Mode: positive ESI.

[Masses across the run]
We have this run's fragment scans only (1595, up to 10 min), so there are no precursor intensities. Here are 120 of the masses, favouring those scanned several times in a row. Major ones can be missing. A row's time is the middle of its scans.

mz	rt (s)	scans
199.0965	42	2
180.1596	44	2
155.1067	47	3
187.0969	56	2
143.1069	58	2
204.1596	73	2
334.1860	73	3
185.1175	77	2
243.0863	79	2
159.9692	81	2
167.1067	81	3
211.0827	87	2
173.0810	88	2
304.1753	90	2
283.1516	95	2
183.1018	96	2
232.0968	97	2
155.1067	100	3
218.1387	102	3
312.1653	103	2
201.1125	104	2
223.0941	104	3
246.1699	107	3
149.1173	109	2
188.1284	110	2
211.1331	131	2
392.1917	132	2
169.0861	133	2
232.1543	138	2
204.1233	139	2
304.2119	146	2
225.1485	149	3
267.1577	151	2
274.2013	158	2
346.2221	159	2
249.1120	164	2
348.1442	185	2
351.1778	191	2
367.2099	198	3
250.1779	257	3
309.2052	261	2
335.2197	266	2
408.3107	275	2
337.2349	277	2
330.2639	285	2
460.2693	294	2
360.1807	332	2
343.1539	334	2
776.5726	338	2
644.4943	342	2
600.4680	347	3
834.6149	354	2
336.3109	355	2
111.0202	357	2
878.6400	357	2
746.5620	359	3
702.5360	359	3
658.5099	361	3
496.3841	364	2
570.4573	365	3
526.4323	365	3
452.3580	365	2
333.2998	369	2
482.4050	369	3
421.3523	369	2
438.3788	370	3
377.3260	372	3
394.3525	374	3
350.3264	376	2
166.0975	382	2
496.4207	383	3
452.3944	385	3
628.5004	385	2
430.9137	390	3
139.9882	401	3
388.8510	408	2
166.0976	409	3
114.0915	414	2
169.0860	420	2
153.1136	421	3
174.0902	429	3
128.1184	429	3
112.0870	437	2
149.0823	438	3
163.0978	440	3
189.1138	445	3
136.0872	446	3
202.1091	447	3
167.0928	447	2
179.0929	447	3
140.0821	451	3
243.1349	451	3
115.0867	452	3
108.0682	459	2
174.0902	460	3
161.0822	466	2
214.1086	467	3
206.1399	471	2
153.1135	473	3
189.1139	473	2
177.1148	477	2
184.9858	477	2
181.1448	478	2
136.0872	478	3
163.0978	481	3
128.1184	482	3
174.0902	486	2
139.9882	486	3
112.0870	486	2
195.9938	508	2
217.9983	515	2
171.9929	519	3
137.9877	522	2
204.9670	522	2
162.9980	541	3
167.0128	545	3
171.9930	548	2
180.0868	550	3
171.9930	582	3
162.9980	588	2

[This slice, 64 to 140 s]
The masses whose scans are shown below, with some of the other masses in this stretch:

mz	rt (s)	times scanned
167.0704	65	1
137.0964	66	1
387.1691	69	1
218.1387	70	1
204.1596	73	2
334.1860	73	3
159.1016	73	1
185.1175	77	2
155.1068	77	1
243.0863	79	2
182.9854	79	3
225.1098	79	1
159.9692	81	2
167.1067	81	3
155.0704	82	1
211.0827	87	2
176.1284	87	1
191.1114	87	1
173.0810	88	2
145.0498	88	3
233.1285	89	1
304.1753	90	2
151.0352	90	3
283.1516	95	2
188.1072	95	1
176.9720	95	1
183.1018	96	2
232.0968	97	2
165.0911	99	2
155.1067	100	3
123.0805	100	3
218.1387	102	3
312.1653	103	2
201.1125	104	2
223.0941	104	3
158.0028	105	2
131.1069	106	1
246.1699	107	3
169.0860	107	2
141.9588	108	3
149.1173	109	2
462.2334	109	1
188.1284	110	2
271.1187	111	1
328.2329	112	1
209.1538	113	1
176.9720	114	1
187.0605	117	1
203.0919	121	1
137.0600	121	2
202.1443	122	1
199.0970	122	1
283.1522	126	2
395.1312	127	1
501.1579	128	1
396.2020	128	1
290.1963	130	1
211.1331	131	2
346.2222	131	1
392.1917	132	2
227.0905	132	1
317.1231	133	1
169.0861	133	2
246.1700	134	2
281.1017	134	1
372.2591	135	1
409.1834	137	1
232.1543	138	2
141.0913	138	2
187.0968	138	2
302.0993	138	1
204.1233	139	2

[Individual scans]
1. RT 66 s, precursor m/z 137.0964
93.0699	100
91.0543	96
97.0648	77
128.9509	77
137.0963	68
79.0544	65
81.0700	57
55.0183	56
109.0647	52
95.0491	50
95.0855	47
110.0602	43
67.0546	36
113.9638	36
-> Neutral losses: C2H4 to 109.0647, C2H2O to 95.0855, C3H6 to 95.0491, C2H6O to 91.0543. Fragments with one fitting formula: 109.0647 C7H9O+, 97.0648 C6H9O+, 95.0855 C7H11+, 95.0491 C6H7O+, 93.0699 C7H9+, 91.0543 C7H7+, 81.0700 C6H9+, 79.0544 C6H7+, 67.0546 C5H7+, 55.0183 C3H3O+. Often a marker: 91.0543 (benzyl or tropylium); isomers are possible.

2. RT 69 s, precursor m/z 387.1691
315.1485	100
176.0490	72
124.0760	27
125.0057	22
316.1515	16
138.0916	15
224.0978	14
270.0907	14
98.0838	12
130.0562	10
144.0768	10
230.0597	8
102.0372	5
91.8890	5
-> Fragments with one fitting formula: 144.0768 C5H10N3O2+, 138.0916 C8H12NO+, 124.0760 C7H10NO+.

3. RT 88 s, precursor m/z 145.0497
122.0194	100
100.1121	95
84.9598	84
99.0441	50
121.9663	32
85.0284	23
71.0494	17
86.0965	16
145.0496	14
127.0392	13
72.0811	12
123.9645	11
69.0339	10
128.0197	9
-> Neutral losses: H2O to 127.0392, CH2O2 to 99.0441, C2H4O2 to 85.0284, C2H2O3 to 71.0494. Fragments with one fitting formula: 127.0392 C6H7O3+, 99.0441 C5H7O2+, 85.0284 C4H5O2+, 71.0494 C4H7O+, 69.0339 C4H5O+.

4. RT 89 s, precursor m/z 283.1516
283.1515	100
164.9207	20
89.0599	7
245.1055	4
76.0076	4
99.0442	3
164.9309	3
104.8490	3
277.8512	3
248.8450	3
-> Fragments with one fitting formula: 99.0442 C5H7O2+, 89.0599 C4H9O2+. Often a marker: 89.0599 (polyethylene glycol unit); isomers are possible.

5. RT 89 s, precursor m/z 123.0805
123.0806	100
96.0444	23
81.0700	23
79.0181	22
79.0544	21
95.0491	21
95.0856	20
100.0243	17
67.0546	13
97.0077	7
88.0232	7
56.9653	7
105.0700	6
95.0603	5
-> C8H11O+; most likely C8H10O as [M+H]+. No structure assigned. Estimated probability 0.81.
Peaks:
123.0806: C8H11O+ (precursor)
105.0700: C8H9+
95.0856: C7H11+
95.0491: C6H7O+
81.0700: C6H9+
79.0544: C6H7+
79.0181: C5H3O+
67.0546: C5H7+
Possible structures for C8H10O [M+H]+ (probability):
1-Phenylethanol, CC(O)c1ccccc1 (0.12)
2-Phenylethanol, OCCc1ccccc1 (0.05)
2-Methylbenzyl alcohol, Cc1ccccc1CO (0.05)
other (0.78)

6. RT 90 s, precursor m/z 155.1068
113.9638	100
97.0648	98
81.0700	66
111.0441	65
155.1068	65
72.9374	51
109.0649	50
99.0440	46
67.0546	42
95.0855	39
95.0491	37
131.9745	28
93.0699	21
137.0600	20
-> C9H15O2+; most likely C9H14O2 as [M+H]+. No structure assigned. Estimated probability 0.88.
Peaks:
155.1068: C9H15O2+ (precursor)
111.0441: C6H7O2+
109.0649: C7H9O+
99.0440: C5H7O2+
97.0648: C6H9O+
95.0855: C7H11+
95.0491: C6H7O+
93.0699: C7H9+
81.0700: C6H9+
67.0546: C5H7+

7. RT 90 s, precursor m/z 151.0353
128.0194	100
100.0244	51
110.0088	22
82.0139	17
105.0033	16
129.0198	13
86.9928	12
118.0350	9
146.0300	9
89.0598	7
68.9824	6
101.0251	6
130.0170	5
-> Probably not a sample metabolite as such: magnesium adduct ion, MgC5H7N2O2+. Estimated probability 0.79.

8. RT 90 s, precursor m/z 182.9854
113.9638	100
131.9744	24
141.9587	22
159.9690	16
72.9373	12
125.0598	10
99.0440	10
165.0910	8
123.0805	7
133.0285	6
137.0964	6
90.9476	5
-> Reads as inorganic or metal-containing ion. Estimated probability 0.80.

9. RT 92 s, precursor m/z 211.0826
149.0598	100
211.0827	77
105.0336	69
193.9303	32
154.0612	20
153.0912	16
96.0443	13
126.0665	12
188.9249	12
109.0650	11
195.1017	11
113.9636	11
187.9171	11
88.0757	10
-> The ion is C8H11N4O3+. This scan alone may not settle the call.

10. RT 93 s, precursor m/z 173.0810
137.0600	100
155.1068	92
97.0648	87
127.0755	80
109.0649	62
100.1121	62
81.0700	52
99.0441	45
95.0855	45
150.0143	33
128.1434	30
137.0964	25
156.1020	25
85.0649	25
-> Neutral losses: 2 H2O to 137.0600, CH2O2 to 127.0755, CH2O2 + H2O to 109.0649. Fragments with one fitting formula: 127.0755 C7H11O2+, 109.0649 C7H9O+, 99.0441 C5H7O2+, 97.0648 C6H9O+, 95.0855 C7H11+, 85.0649 C5H9O+, 81.0700 C6H9+.

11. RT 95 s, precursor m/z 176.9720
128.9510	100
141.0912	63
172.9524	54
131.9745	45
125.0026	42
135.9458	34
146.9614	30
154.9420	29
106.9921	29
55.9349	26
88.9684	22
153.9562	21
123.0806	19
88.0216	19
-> Reads as inorganic or metal-containing ion. Estimated probability 0.80.

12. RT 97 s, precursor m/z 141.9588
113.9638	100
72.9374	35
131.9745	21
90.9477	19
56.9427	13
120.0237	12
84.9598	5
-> Reads as inorganic or metal-containing ion. Estimated probability 0.80.

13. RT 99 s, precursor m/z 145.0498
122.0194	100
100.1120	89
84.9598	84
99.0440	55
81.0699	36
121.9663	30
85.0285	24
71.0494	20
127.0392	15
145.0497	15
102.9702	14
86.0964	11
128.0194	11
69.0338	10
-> Neutral losses: H2O to 127.0392, CH2O2 to 99.0440, C2H4O2 to 85.0285, C2H2O3 to 71.0494. Fragments with one fitting formula: 127.0392 C6H7O3+, 99.0440 C5H7O2+, 85.0285 C4H5O2+, 71.0494 C4H7O+, 69.0338 C4H5O+.

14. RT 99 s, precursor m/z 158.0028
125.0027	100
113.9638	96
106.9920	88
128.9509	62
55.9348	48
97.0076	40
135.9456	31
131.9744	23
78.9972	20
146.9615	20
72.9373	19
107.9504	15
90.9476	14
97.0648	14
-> Probably not a sample metabolite as such: iron adduct ion, FeC5H10O2+. Estimated probability 0.97.

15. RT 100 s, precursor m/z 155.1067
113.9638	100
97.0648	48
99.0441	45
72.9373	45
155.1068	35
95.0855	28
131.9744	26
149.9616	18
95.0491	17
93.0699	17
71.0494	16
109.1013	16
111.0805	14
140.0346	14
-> The ion is C9H15O2+. Possibly formed in the source. Estimated probability 1.00.
Peaks:
155.1068: C9H15O2+ (precursor)
111.0805: C7H11O+
109.1013: C8H13+
99.0441: C5H7O2+
97.0648: C6H9O+
95.0855: C7H11+
95.0491: C6H7O+
93.0699: C7H9+
71.0494: C4H7O+

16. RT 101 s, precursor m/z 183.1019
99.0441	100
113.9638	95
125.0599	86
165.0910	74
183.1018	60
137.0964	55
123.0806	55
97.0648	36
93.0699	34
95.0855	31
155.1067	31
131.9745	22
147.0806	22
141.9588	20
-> C10H15O3+; most likely C10H14O3 as [M+H]+. No structure assigned. Estimated probability 0.85.
Peaks:
183.1018: C10H15O3+ (precursor)
165.0910: C10H13O2+
155.1067: C9H15O2+
147.0806: C10H11O+
137.0964: C9H13O+
125.0599: C7H9O2+
123.0806: C8H11O+
99.0441: C5H7O2+
97.0648: C6H9O+
95.0855: C7H11+
93.0699: C7H9+

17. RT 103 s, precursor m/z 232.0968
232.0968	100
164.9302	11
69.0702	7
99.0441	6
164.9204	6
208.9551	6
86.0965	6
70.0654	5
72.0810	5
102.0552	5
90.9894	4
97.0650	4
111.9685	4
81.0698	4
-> Best ion formula, uncertain: C13H14NO3+. This scan alone may not settle the call.

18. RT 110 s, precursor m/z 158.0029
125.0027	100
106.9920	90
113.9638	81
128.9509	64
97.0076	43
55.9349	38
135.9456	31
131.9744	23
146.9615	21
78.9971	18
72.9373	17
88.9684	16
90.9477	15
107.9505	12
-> Probably not a sample metabolite as such: iron adduct ion, FeC5H10O2+. Estimated probability 0.97.

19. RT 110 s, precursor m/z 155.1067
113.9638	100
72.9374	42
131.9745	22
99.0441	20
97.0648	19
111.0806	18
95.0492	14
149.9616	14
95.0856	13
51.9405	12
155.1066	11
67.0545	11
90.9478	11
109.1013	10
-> The ion is C9H15O2+. Possibly formed in the source. Some main peaks are unassigned, so the spectrum may be mixed.

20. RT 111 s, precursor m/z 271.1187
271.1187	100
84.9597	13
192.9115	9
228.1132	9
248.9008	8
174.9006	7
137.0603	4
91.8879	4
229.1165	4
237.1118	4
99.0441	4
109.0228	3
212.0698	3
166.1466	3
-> Neutral losses: HNCO to 228.1132. Fragments with one fitting formula: 137.0603 C8H9O2+, 99.0441 C5H7O2+.

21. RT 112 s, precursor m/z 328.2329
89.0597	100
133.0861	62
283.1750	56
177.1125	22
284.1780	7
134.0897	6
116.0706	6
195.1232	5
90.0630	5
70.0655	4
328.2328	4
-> Tentatively CCOCCOCCOCCOCCOCCOCCO (C14H30O7, [M+NH4]+). Estimated probability 0.61.
Peaks:
328.2328: C14H34NO7+ (precursor)
283.1750: C12H27O7+
195.1232: C8H19O5+
177.1125: C8H17O4+
133.0861: C6H13O3+
89.0597: C4H9O2+
Possible structures for C14H30O7 [M+NH4]+ (probability):
CCOCCOCCOCCOCCOCCOCCO (0.61)
other (0.39)

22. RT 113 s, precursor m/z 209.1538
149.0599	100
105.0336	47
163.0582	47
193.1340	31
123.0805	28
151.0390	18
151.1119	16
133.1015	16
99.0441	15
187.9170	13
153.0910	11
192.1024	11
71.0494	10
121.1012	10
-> C13H21O2+; most likely C13H20O2 as [M+H]+. No structure assigned. Some main peaks are unassigned, so the spectrum may be mixed.

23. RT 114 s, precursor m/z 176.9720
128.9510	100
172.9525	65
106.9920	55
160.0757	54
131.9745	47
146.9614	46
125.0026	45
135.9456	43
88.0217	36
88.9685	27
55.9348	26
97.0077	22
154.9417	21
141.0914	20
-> Reads as inorganic or metal-containing ion. Estimated probability 0.80.

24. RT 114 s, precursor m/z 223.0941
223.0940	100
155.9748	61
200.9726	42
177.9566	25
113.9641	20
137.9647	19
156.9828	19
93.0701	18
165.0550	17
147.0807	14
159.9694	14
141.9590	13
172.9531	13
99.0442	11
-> Best ion formula, uncertain: C10H16NaO4+. This scan alone may not settle the call. Some main peaks are unassigned, so the spectrum may be mixed.

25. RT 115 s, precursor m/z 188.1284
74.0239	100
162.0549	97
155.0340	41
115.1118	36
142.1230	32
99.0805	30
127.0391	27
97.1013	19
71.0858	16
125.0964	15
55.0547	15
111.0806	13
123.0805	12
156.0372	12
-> Tentatively 2-amino-4-oxononanoic acid, CCCCCC(=O)CC(N)C(=O)O or a related isomer (C9H17NO3, [M+H]+). Estimated probability 0.51. Likely class: Carboxylic acids and derivatives.
Peaks:
142.1230: C8H16NO+
125.0964: C8H13O+
123.0805: C8H11O+
115.1118: C7H15O+
111.0806: C7H11O+
99.0805: C6H11O+
97.1013: C7H13+
74.0239: C2H4NO2+
71.0858: C5H11+
55.0547: C4H7+
Possible structures for C9H17NO3 [M+H]+ (probability):
2-amino-4-oxononanoic acid, CCCCCC(=O)CC(N)C(=O)O (0.41)
other (0.59)

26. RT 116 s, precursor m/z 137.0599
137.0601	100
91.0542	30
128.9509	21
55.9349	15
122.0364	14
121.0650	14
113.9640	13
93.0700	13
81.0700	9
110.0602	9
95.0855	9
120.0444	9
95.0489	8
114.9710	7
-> C8H9O2+; most likely C8H8O2 as [M+H]+. No structure assigned.

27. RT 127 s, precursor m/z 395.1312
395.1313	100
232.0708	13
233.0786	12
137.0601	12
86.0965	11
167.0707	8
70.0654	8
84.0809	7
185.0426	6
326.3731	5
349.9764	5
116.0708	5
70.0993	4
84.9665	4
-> Neutral losses: C6H10O5 to 233.0786. Fragments with one fitting formula: 167.0707 C9H11O3+, 137.0601 C8H9O2+, 116.0708 C5H10NO2+, 86.0965 C5H12N+, 84.0809 C5H10N+, 70.0654 C4H8N+. Often a marker: 86.0965 (leucine or isoleucine immonium), 84.0809 (lysine or pipecolate immonium), 70.0654 (proline immonium); isomers are possible.

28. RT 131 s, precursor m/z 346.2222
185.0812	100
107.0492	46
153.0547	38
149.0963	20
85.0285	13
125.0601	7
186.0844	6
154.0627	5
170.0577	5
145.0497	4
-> Best ion formula, uncertain: C17H32NO6+. This scan alone may not settle the call. Estimated probability 0.64.
Peaks:
185.0812: C9H13O4+
153.0547: C8H9O3+
149.0963: C10H13O+
145.0497: C6H9O4+
125.0601: C7H9O2+
107.0492: C7H7O+
85.0285: C4H5O2+

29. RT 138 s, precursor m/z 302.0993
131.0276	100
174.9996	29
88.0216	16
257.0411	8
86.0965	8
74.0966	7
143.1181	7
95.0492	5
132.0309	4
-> C12H20N3O2S2+; most likely C12H19N3O2S2 as [M+H]+. No structure assigned. Estimated probability 0.71.
Peaks:
257.0411: C10H13N2O2S2+
174.9996: C5H7N2OS2+
143.1181: C7H15N2O+
131.0276: C4H7N2OS+
95.0492: C6H7O+
88.0216: C3H6NS+
86.0965: C5H12N+
74.0966: C4H12N+

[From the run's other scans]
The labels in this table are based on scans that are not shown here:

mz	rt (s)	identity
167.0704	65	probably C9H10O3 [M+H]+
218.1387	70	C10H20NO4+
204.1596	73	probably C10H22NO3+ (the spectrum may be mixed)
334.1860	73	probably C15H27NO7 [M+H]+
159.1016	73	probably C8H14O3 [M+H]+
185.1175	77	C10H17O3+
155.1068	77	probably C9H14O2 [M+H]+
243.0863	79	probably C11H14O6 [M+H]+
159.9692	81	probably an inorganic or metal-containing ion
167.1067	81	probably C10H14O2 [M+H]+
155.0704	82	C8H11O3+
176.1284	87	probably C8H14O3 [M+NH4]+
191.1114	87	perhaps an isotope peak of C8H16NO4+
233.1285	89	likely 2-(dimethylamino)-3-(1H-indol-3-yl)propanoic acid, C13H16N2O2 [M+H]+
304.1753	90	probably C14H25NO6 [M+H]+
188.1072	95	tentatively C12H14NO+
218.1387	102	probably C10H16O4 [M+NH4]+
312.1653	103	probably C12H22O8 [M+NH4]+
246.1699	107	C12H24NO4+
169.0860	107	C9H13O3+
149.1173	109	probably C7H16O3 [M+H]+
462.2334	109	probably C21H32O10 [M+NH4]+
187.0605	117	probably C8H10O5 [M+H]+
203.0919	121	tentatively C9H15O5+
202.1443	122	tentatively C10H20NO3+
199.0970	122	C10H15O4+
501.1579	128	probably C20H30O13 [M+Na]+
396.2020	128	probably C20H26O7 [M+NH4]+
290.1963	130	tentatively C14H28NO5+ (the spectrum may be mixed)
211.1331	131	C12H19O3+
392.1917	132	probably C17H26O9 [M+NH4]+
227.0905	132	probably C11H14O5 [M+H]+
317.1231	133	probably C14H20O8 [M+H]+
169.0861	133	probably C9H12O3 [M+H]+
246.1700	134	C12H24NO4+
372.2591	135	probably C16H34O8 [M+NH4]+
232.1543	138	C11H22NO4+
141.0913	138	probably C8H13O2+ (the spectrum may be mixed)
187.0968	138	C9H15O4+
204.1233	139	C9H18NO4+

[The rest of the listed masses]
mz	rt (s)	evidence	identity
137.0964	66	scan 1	unknown
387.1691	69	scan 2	unknown
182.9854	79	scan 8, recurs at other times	probably an inorganic or metal-containing ion (perhaps background, or a peak's tail)
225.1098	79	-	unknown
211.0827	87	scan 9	probably C8H11N4O3+
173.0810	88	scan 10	unknown
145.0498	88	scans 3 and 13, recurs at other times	unknown (perhaps background, or a peak's tail)
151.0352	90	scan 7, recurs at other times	probably a magnesium adduct ion (perhaps background, or a peak's tail)
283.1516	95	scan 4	unknown
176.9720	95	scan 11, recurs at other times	probably an inorganic or metal-containing ion (perhaps background, or a peak's tail)
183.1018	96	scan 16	probably C10H14O3 [M+H]+
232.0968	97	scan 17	tentatively C13H14NO3+
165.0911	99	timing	probably [M+H-H2O]+ of the molecule that gives 183.1018 (C10H14O3)
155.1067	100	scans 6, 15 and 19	probably C9H14O2 [M+H]+
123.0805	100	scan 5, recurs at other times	probably C8H10O [M+H]+ (perhaps background, or a peak's tail)
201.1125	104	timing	probably [M+H]+ of the molecule that gives 218.1387 (C10H16O4)
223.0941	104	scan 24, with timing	probably [M+Na]+ of the molecule that gives 218.1387 (C10H16O4)
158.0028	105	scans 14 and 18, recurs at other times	probably an iron adduct ion (perhaps background, or a peak's tail)
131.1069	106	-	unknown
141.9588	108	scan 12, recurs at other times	probably an inorganic or metal-containing ion (perhaps background, or a peak's tail)
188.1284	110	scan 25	tentatively 2-amino-4-oxononanoic acid or an isomer, C9H17NO3 [M+H]+
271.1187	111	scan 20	unknown
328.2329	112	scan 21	tentatively CCOCCOCCOCCOCCOCCOCCO, C14H30O7 [M+NH4]+, usually a lab contaminant
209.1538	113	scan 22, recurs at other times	probably C13H20O2 [M+H]+ (the spectrum may be mixed) (perhaps background, or a peak's tail)
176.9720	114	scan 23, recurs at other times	probably an inorganic or metal-containing ion (perhaps background, or a peak's tail)
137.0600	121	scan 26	probably C8H8O2 [M+H]+
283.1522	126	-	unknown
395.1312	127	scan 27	unknown
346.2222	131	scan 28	tentatively C17H32NO6+
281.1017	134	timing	probably [M+H-2H2O]+ of the molecule that gives 317.1231 (C14H20O8)
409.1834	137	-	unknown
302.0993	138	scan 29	probably C12H19N3O2S2 [M+H]+

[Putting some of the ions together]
- At 96 s, 2 masses probably come from one molecule, C10H14O3: 183.1018 [M+H]+ and 165.0911 [M+H-H2O]+.
- At 102 s, 3 masses probably come from one molecule, C10H16O4: 218.1387 [M+NH4]+, 201.1125 [M+H]+ and 223.0941 [M+Na]+.
- At 133 s, 2 masses probably come from one molecule, C14H20O8: 317.1231 [M+H]+ and 281.1017 [M+H-2H2O]+.